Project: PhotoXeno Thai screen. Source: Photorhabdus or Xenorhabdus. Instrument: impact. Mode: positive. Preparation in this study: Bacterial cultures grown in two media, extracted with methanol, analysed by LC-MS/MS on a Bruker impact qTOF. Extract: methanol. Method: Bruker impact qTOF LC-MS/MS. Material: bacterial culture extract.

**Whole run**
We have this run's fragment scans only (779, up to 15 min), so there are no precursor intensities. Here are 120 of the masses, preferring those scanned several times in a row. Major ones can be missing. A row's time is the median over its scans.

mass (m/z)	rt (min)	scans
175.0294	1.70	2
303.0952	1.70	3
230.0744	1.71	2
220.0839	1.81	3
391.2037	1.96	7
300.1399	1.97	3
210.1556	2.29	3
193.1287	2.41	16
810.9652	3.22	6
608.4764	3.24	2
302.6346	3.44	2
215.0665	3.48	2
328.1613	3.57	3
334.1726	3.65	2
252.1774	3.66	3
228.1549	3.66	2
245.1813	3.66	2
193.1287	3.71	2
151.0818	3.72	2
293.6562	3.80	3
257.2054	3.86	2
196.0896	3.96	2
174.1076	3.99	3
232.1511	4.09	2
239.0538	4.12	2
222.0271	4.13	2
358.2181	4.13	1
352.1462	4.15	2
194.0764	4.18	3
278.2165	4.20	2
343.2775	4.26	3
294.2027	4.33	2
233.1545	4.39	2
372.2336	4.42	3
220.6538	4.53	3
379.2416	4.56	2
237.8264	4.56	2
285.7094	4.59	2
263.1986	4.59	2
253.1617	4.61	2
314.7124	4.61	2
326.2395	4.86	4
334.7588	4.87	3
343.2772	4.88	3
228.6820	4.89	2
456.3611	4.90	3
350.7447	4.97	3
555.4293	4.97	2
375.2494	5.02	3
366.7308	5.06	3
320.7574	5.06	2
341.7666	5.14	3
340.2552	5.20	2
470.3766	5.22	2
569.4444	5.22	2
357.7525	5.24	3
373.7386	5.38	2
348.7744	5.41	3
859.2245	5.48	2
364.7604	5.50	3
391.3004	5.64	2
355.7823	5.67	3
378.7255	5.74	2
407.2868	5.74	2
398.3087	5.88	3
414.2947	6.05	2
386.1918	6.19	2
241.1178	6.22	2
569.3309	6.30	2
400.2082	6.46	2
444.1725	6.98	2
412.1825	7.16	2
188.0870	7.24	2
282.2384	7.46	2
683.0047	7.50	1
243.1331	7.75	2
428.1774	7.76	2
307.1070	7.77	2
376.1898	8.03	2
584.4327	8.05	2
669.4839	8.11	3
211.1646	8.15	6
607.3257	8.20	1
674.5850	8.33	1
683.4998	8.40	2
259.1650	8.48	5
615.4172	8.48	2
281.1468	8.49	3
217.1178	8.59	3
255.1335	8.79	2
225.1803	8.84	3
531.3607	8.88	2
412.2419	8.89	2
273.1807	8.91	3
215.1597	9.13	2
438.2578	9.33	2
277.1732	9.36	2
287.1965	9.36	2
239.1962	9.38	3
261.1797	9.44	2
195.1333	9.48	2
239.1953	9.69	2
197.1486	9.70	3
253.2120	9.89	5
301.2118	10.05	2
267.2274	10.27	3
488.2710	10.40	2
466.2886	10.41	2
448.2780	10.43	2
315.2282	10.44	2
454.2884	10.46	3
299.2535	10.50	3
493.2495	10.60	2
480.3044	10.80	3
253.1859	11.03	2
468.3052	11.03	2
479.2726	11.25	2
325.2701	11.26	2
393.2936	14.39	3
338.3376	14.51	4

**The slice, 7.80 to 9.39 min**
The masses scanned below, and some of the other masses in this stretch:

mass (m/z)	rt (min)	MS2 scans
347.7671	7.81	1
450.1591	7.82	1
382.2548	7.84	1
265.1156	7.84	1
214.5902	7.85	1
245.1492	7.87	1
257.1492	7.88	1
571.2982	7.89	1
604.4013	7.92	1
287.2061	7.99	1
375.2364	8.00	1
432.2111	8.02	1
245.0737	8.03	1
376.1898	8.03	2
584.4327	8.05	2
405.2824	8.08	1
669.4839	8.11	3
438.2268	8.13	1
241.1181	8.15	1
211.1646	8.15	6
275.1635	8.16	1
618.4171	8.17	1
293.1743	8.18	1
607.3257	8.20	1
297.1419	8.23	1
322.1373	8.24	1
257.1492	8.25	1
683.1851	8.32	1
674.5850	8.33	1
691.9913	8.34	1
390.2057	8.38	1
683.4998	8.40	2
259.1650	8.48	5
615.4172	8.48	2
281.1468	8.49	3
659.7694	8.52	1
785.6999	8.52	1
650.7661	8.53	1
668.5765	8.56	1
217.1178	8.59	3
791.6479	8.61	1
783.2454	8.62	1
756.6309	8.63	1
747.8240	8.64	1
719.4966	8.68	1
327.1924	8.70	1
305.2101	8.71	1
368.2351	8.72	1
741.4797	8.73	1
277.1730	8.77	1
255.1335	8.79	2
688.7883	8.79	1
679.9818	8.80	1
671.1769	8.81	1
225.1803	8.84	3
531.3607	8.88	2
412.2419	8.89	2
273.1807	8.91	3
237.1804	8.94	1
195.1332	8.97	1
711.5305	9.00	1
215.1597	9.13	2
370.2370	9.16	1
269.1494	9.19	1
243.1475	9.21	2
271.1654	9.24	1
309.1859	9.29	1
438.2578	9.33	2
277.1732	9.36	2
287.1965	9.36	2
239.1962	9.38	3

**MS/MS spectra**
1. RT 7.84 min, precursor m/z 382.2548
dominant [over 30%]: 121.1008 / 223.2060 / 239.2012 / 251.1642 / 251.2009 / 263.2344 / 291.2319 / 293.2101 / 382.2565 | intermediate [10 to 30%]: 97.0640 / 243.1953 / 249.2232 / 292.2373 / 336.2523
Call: Tentative composition C21H36NO5+. Estimated probability 0.60.
Assigned peaks: 97.0640: C6H9O+; 121.1008: C9H13+; 223.2060: C15H27O+; 239.2012: C15H27O2+; 243.1953: C14H27O3+; 251.1642: C15H23O3+; 251.2009: C16H27O2+; 263.2344: C18H31O+; 291.2319: C19H31O2+ (loss of C2H5NO3); 293.2101: C18H29O3+ (loss of C3H7NO2); 336.2523: C20H34NO3+ (loss of CH2O2); 382.2565: C21H36NO5+ (precursor)

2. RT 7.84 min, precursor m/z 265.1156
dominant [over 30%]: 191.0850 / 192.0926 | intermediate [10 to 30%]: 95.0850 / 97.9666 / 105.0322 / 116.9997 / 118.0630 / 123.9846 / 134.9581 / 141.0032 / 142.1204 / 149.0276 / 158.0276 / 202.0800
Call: Tentative composition C16H18NaO2+. Another ion of the same compound would help confirm this. Some main peaks are unassigned, so the spectrum may be mixed.

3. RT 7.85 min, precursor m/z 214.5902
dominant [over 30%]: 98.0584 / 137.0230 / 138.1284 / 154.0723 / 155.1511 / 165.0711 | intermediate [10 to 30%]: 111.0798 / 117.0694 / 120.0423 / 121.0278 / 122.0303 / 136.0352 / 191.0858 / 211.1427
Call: Formula: undetermined. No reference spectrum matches.

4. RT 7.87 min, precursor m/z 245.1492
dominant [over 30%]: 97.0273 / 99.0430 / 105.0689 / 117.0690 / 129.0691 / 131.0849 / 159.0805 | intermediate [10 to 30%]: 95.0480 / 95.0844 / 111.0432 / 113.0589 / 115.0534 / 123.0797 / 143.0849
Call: Tentative formulas, best first: C16H21O2+, score 0.32. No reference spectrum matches.

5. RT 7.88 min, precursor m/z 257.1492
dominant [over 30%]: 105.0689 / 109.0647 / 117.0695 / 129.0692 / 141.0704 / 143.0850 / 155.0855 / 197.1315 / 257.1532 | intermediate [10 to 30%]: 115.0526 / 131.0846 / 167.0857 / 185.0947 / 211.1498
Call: Tentative formulas, best first: C17H21O2+, score 0.40. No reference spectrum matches.

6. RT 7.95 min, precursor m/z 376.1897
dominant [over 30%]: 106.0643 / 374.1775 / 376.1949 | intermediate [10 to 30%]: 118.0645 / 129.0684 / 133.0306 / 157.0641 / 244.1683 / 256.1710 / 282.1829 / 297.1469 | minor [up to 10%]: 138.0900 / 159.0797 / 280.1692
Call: Formula: undetermined. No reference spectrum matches.

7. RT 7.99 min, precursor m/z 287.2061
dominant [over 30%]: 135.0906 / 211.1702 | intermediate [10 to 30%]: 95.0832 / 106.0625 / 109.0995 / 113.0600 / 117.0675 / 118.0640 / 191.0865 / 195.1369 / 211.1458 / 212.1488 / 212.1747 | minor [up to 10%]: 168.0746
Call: Tentative formulas, best first: C13H27N4O3+, score 0.21. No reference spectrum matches.

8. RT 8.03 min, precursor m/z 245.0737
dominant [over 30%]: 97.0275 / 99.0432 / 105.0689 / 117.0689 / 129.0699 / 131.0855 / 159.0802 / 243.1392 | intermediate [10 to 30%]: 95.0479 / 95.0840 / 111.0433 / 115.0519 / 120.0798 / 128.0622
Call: Tentative formulas, best first: C10H11F2N2O3+, score 0.14. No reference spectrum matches.

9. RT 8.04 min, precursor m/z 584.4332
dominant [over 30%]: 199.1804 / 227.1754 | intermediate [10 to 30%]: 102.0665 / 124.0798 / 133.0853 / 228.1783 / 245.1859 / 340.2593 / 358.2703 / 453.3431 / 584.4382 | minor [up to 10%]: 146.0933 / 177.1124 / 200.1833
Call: Tentatively CC(C)CC(N)C(=O)NC(CC(C)C)C(=O)NC(CC(C)C)C(=O)NC(CC(C)C)C(=O)NC(CC(C)C)C(=O)O or a related isomer (C30H57N5O6, [M+H]+). Estimated probability 0.50.
Assigned peaks: 102.0665: C3H8N3O+; 199.1804: C11H23N2O+; 340.2593: C18H34N3O3+; 358.2703: C18H36N3O4+; 584.4382: C30H58N5O6+ (precursor)
Chance of each structure for C30H57N5O6 [M+H]+: CC(C)CC(N)C(=O)NC(CC(C)C)C(=O)NC(CC(C)C)C(=O)NC(CC(C)C)C(=O)NC(CC(C)C)C(=O)O, p=33%; CCC(C)C(NC(=O)C(CC(C)C)NC(=O)C(NC(=O)C(CC(C)C)NC(=O)C(N)CC(C)C)C(C)CC)C(=O)O, p=3%; not listed, p=64%

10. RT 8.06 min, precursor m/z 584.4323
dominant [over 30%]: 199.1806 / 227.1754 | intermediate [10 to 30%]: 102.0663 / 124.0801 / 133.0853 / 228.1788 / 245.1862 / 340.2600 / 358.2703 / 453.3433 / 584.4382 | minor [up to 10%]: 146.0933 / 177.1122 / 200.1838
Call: Tentatively CC(C)CC(N)C(=O)NC(CC(C)C)C(=O)NC(CC(C)C)C(=O)NC(CC(C)C)C(=O)NC(CC(C)C)C(=O)O or a related isomer (C30H57N5O6, [M+H]+). Estimated probability 0.50.
Assigned peaks: 102.0663: C3H8N3O+; 199.1806: C11H23N2O+; 340.2600: C18H34N3O3+; 358.2703: C18H36N3O4+; 584.4382: C30H58N5O6+ (precursor)
Chance of each structure for C30H57N5O6 [M+H]+: CC(C)CC(N)C(=O)NC(CC(C)C)C(=O)NC(CC(C)C)C(=O)NC(CC(C)C)C(=O)NC(CC(C)C)C(=O)O, p=33%; CCC(C)C(NC(=O)C(CC(C)C)NC(=O)C(NC(=O)C(CC(C)C)NC(=O)C(N)CC(C)C)C(C)CC)C(=O)O, p=3%; not listed, p=64%

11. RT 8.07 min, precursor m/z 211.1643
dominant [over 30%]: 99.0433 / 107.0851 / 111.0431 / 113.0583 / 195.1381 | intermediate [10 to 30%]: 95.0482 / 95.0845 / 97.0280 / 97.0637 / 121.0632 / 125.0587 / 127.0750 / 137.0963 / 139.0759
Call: Formula: undetermined. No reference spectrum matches.

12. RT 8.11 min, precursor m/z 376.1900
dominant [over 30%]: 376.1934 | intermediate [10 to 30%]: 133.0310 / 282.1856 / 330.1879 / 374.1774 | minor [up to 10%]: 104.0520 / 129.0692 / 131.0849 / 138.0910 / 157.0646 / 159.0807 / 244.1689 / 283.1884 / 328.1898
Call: Tentative composition C17H30NO8+. Another ion of the same compound would help confirm this.

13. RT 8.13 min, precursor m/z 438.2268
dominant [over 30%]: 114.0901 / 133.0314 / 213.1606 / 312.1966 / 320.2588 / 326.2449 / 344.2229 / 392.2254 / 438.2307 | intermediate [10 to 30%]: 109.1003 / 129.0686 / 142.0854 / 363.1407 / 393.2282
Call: Mass differences fit CH2O2 to 392.2254. Tentative formulas, best first: C23H36NO5S+, score 0.33. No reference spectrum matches.

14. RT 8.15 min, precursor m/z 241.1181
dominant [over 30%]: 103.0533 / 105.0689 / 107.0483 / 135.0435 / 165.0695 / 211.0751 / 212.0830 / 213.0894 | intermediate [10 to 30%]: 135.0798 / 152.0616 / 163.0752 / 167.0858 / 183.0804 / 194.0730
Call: Tentative composition C16H17O2+. Possibly formed in the source. Estimated probability 0.60.
Assigned peaks: 103.0533: C8H7+; 105.0689: C8H9+; 107.0483: C7H7O+; 135.0435: C8H7O2+; 135.0798: C9H11O+; 163.0752: C10H11O2+ (loss of C6H6); 165.0695: C13H9+ (loss of C3H8O2); 167.0858: C13H11+ (loss of C3H6O2); 183.0804: C13H11O+ (loss of C3H6O); 211.0751: C14H11O2+ (loss of C2H6)

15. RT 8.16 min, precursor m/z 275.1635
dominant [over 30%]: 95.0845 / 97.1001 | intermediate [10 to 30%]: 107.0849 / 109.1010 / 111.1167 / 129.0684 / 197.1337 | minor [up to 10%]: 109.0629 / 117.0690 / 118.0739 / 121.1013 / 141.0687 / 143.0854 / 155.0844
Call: Tentative composition C17H23O3+. Estimated probability 0.51.
Assigned peaks: 95.0845: C7H11+; 97.1001: C7H13+; 107.0849: C8H11+; 109.0629: C7H9O+; 109.1010: C8H13+; 111.1167: C8H15+; 117.0690: C9H9+; 121.1013: C9H13+; 129.0684: C10H9+; 141.0687: C11H9+; 143.0854: C11H11+; 155.0844: C12H11+

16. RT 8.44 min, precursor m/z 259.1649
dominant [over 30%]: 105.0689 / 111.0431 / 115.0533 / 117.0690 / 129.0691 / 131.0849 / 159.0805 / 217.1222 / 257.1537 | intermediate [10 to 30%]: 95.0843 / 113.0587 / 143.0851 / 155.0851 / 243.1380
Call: Tentative composition C17H23O2+. The call may need more than this one scan. Estimated probability 0.62.
Assigned peaks: 95.0843: C7H11+; 105.0689: C8H9+; 111.0431: C6H7O2+; 113.0587: C6H9O2+; 115.0533: C9H7+; 117.0690: C9H9+; 129.0691: C10H9+; 131.0849: C10H11+; 143.0851: C11H11+; 155.0851: C12H11+; 159.0805: C11H11O+; 217.1222: C14H17O2+ (loss of C3H6); 243.1380: C16H19O2+ (loss of CH4)

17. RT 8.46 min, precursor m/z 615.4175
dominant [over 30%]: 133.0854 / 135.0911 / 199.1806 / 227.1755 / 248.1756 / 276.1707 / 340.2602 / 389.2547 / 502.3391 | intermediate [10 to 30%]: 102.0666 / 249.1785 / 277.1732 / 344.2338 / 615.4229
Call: Likely GameXPeptide F, CC(C)CC1NC(=O)C(Cc2ccc(N)cc2)NC(=O)C(CC(C)C)NC(=O)C(CC(C)C)NC(=O)C(CC(C)C)NC1=O or a close isomer (C33H54N6O5, [M+H]+). Estimated probability 0.72. Class: Carboxylic acids and derivatives.
Assigned peaks: 102.0666: C3H8N3O+; 135.0911: C8H11N2+; 199.1806: C11H23N2O+; 248.1756: C14H22N3O+; 344.2338: C20H30N3O2+; 389.2547: C21H33N4O3+; 615.4229: C33H55N6O5+ (precursor)

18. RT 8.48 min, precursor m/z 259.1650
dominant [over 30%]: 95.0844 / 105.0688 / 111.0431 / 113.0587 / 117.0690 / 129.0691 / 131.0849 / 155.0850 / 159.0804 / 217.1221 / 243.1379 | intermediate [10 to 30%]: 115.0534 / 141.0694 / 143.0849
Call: Tentative composition C17H23O2+. The call may need more than this one scan. Estimated probability 0.67.
Assigned peaks: 95.0844: C7H11+; 105.0688: C8H9+; 111.0431: C6H7O2+; 113.0587: C6H9O2+; 115.0534: C9H7+; 117.0690: C9H9+; 129.0691: C10H9+; 131.0849: C10H11+; 141.0694: C11H9+; 143.0849: C11H11+; 155.0850: C12H11+; 159.0804: C11H11O+; 217.1221: C14H17O2+ (loss of C3H6); 243.1379: C16H19O2+ (loss of CH4)

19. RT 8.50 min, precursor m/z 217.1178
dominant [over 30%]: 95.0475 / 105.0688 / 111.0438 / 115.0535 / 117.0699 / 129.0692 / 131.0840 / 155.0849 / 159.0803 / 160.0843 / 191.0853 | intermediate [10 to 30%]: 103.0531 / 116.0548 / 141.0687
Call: Ion C14H17O2+, likely [M+H]+ of C14H16O2; structure open. Estimated probability 0.75.
Assigned peaks: 95.0475: C6H7O+; 103.0531: C8H7+; 105.0688: C8H9+; 111.0438: C6H7O2+; 115.0535: C9H7+; 117.0699: C9H9+; 129.0692: C10H9+ (loss of C4H8O2); 131.0840: C10H11+ (loss of C4H6O2); 141.0687: C11H9+ (loss of C3H8O2); 155.0849: C12H11+ (loss of C2H6O2); 159.0803: C11H11O+ (loss of C3H6O)

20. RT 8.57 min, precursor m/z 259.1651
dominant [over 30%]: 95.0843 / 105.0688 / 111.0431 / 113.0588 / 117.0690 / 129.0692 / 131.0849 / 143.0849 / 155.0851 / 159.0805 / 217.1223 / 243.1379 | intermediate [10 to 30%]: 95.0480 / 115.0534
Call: Tentative composition C17H23O2+. The call may need more than this one scan. Estimated probability 0.66.
Assigned peaks: 95.0480: C6H7O+; 95.0843: C7H11+; 105.0688: C8H9+; 111.0431: C6H7O2+; 113.0588: C6H9O2+; 115.0534: C9H7+; 117.0690: C9H9+; 129.0692: C10H9+; 131.0849: C10H11+; 143.0849: C11H11+; 155.0851: C12H11+; 159.0805: C11H11O+; 217.1223: C14H17O2+ (loss of C3H6); 243.1379: C16H19O2+ (loss of CH4)

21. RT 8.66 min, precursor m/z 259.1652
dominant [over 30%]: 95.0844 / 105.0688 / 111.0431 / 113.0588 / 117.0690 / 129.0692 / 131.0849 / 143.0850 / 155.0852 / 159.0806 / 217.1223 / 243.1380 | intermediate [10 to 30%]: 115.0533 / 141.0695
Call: Tentative composition C17H23O2+. The call may need more than this one scan. Estimated probability 0.66.
Assigned peaks: 95.0844: C7H11+; 105.0688: C8H9+; 111.0431: C6H7O2+; 113.0588: C6H9O2+; 115.0533: C9H7+; 117.0690: C9H9+; 129.0692: C10H9+; 131.0849: C10H11+; 141.0695: C11H9+; 143.0850: C11H11+; 155.0852: C12H11+; 159.0806: C11H11O+; 217.1223: C14H17O2+ (loss of C3H6); 243.1380: C16H19O2+ (loss of CH4)

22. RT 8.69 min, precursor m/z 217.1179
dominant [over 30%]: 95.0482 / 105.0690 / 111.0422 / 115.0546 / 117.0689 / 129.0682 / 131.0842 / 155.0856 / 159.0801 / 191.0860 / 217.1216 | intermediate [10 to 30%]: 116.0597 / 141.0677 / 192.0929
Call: Ion C14H17O2+, likely [M+H]+ of C14H16O2; structure open. Estimated probability 0.75.
Assigned peaks: 95.0482: C6H7O+; 105.0690: C8H9+; 111.0422: C6H7O2+; 115.0546: C9H7+; 117.0689: C9H9+; 129.0682: C10H9+ (loss of C4H8O2); 131.0842: C10H11+ (loss of C4H6O2); 141.0677: C11H9+ (loss of C3H8O2); 155.0856: C12H11+ (loss of C2H6O2); 159.0801: C11H11O+ (loss of C3H6O); 217.1216: C14H17O2+ (precursor)

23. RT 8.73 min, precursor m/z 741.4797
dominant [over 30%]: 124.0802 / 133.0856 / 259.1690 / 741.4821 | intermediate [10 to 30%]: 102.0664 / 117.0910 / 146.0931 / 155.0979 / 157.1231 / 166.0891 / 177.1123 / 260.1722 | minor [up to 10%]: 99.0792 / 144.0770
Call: By mass alone: 157.1231 C9H17O2+. Formula: undetermined. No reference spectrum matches.

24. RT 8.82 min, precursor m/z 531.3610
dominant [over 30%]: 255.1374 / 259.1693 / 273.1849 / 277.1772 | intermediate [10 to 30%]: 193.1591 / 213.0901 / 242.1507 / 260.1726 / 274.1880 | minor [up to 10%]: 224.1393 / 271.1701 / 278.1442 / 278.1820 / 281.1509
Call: Tentative formulas, best first: C27H51N2O8+, score 0.10. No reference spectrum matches.

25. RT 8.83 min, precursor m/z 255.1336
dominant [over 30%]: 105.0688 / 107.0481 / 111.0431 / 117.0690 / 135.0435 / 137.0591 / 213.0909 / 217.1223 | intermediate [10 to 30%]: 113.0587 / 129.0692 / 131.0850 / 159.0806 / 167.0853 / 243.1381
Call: Tentative formulas, best first: C17H19O2+, score 0.40. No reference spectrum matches.

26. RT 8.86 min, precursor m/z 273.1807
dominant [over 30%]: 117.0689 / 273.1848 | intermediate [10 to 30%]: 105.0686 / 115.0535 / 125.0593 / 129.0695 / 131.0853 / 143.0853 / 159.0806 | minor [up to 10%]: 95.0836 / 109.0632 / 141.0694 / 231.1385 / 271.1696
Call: Tentative formulas, best first: C18H25O2+, score 0.33. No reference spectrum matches.

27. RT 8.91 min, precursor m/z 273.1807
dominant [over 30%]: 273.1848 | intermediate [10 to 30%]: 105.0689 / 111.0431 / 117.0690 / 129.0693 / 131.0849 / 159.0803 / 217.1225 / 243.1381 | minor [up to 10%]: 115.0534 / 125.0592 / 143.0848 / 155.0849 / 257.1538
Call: Tentative formulas, best first: C18H25O2+, score 0.32. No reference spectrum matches.

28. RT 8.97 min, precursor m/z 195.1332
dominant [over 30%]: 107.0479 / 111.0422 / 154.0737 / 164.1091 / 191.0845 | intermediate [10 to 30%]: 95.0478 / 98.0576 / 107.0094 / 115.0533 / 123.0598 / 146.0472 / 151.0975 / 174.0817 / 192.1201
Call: Formula: undetermined. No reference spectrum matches.

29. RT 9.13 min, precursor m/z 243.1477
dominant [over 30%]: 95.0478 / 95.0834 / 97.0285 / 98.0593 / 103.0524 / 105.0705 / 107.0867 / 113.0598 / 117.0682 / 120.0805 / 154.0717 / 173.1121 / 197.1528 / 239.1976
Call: Composition C15H19N2O+; not identified further. A better scan would help confirm this. Some main peaks are unassigned, so the spectrum may be mixed.

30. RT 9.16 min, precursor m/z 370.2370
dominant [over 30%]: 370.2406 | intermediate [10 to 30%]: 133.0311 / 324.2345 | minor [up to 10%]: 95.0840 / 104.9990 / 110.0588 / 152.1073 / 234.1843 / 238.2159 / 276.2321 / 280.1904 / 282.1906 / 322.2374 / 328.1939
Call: Mass differences fit CH2O2 to 324.2345. Tentative formulas, best first: C20H36NO3S+, score 0.62. The first would be C20H35NO3S as [M+H]+. Assuming C20H36NO3S+: fragment formulas: 328.1939 C17H30NO3S+, 324.2345 C19H34NOS+, 238.2159 C15H28NO+, 234.1843 C15H24NO+, 152.1073 C9H14NO+, 133.0311 C5H9O2S+, 110.0588 C6H8NO+, 104.9990 C3H5O2S+, 95.0840 C7H11+. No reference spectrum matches.

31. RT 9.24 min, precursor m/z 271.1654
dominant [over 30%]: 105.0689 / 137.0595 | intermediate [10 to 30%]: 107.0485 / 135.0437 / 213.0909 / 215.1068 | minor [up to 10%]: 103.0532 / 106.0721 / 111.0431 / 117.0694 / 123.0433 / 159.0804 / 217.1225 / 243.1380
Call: Tentative formulas, best first: C18H23O2+, score 0.33. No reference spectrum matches.

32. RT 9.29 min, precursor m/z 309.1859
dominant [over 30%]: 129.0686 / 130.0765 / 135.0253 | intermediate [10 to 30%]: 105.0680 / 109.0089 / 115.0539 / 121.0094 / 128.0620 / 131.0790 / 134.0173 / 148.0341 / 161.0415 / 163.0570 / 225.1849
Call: Tentative formulas, best first: C18H29O2S+, score 0.11. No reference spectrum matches.

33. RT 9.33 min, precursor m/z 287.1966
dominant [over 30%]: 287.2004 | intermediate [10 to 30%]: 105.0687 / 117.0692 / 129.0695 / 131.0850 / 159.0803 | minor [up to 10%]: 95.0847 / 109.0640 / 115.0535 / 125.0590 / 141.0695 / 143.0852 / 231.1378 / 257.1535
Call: Tentative formulas, best first: C19H27O2+, score 0.81; C14H27N2O4+, score 0.13. Assuming C19H27O2+: assigned ions: 257.1535 C17H21O2+, 231.1378 C15H19O2+, 159.0803 C11H11O+, 143.0852 C11H11+, 141.0695 C11H9+, 131.0850 C10H11+, 129.0695 C10H9+, 125.0590 C7H9O2+, 117.0692 C9H9+, 115.0535 C9H7+, 109.0640 C7H9O+, 105.0687 C8H9+, 95.0847 C7H11+. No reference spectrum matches.

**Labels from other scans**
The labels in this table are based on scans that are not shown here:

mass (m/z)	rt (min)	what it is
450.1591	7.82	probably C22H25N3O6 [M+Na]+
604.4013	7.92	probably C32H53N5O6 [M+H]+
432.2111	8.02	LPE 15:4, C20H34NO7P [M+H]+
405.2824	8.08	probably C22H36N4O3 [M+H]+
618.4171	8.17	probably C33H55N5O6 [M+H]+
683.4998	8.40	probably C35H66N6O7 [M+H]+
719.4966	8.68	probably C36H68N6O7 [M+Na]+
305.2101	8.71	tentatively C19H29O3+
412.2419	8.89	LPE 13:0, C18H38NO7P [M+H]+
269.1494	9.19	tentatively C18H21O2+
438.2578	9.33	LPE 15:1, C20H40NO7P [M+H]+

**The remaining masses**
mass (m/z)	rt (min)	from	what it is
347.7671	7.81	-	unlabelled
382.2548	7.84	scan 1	tentatively C21H36NO5+
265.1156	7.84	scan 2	tentatively C16H18NaO2+ (the spectrum may be mixed)
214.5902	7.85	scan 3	unlabelled
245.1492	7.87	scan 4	unlabelled
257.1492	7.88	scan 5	unlabelled
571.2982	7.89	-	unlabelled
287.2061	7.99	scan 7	unlabelled
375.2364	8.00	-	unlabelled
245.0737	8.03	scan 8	unlabelled
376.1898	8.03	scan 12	tentatively C17H30NO8+
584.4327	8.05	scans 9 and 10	tentatively CC(C)CC(N)C(=O)NC(CC(C)C)C(=O)NC(CC(C)C)C(=O)NC(CC(C)C)C(=O)NC(CC(C)C)C(=O)O or an isomer, C30H57N5O6 [M+H]+
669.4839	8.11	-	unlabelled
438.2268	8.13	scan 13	unlabelled
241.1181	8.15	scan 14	tentatively C16H17O2+
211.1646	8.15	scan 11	unlabelled
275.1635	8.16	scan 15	tentatively C17H23O3+
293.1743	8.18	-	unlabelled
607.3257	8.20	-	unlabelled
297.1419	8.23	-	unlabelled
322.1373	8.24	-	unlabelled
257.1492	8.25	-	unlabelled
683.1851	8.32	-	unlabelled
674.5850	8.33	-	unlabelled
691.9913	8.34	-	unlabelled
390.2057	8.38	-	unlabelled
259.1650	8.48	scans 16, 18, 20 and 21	tentatively C17H23O2+
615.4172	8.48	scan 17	likely GameXPeptide F or an isomer, C33H54N6O5 [M+H]+
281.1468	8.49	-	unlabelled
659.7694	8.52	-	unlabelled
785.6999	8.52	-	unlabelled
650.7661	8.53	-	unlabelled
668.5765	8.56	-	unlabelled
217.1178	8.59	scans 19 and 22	probably C14H16O2 [M+H]+
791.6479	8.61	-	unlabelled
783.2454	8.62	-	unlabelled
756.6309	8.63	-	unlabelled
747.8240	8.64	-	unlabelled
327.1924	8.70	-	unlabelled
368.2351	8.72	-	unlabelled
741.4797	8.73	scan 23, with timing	probably [M+2Na-H]+ of the molecule that gives 719.4966 (C36H68N6O7)
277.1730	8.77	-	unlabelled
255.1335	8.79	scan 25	unlabelled
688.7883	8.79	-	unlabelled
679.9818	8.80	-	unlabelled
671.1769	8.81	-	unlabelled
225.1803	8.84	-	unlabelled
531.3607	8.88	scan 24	unlabelled
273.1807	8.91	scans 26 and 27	unlabelled
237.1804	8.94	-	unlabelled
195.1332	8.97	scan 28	unlabelled
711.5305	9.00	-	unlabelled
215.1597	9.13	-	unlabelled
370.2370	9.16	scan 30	unlabelled
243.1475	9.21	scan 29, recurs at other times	probably C15H19N2O+ (the spectrum may be mixed) (perhaps background, or a peak's tail)
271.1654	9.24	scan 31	unlabelled
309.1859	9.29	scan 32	unlabelled
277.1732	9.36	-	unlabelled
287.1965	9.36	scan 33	unlabelled
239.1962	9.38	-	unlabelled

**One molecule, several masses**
- At 8.68 min, 2 masses probably come from one molecule, C36H68N6O7: 719.4966 [M+Na]+ and 741.4797 [M+2Na-H]+.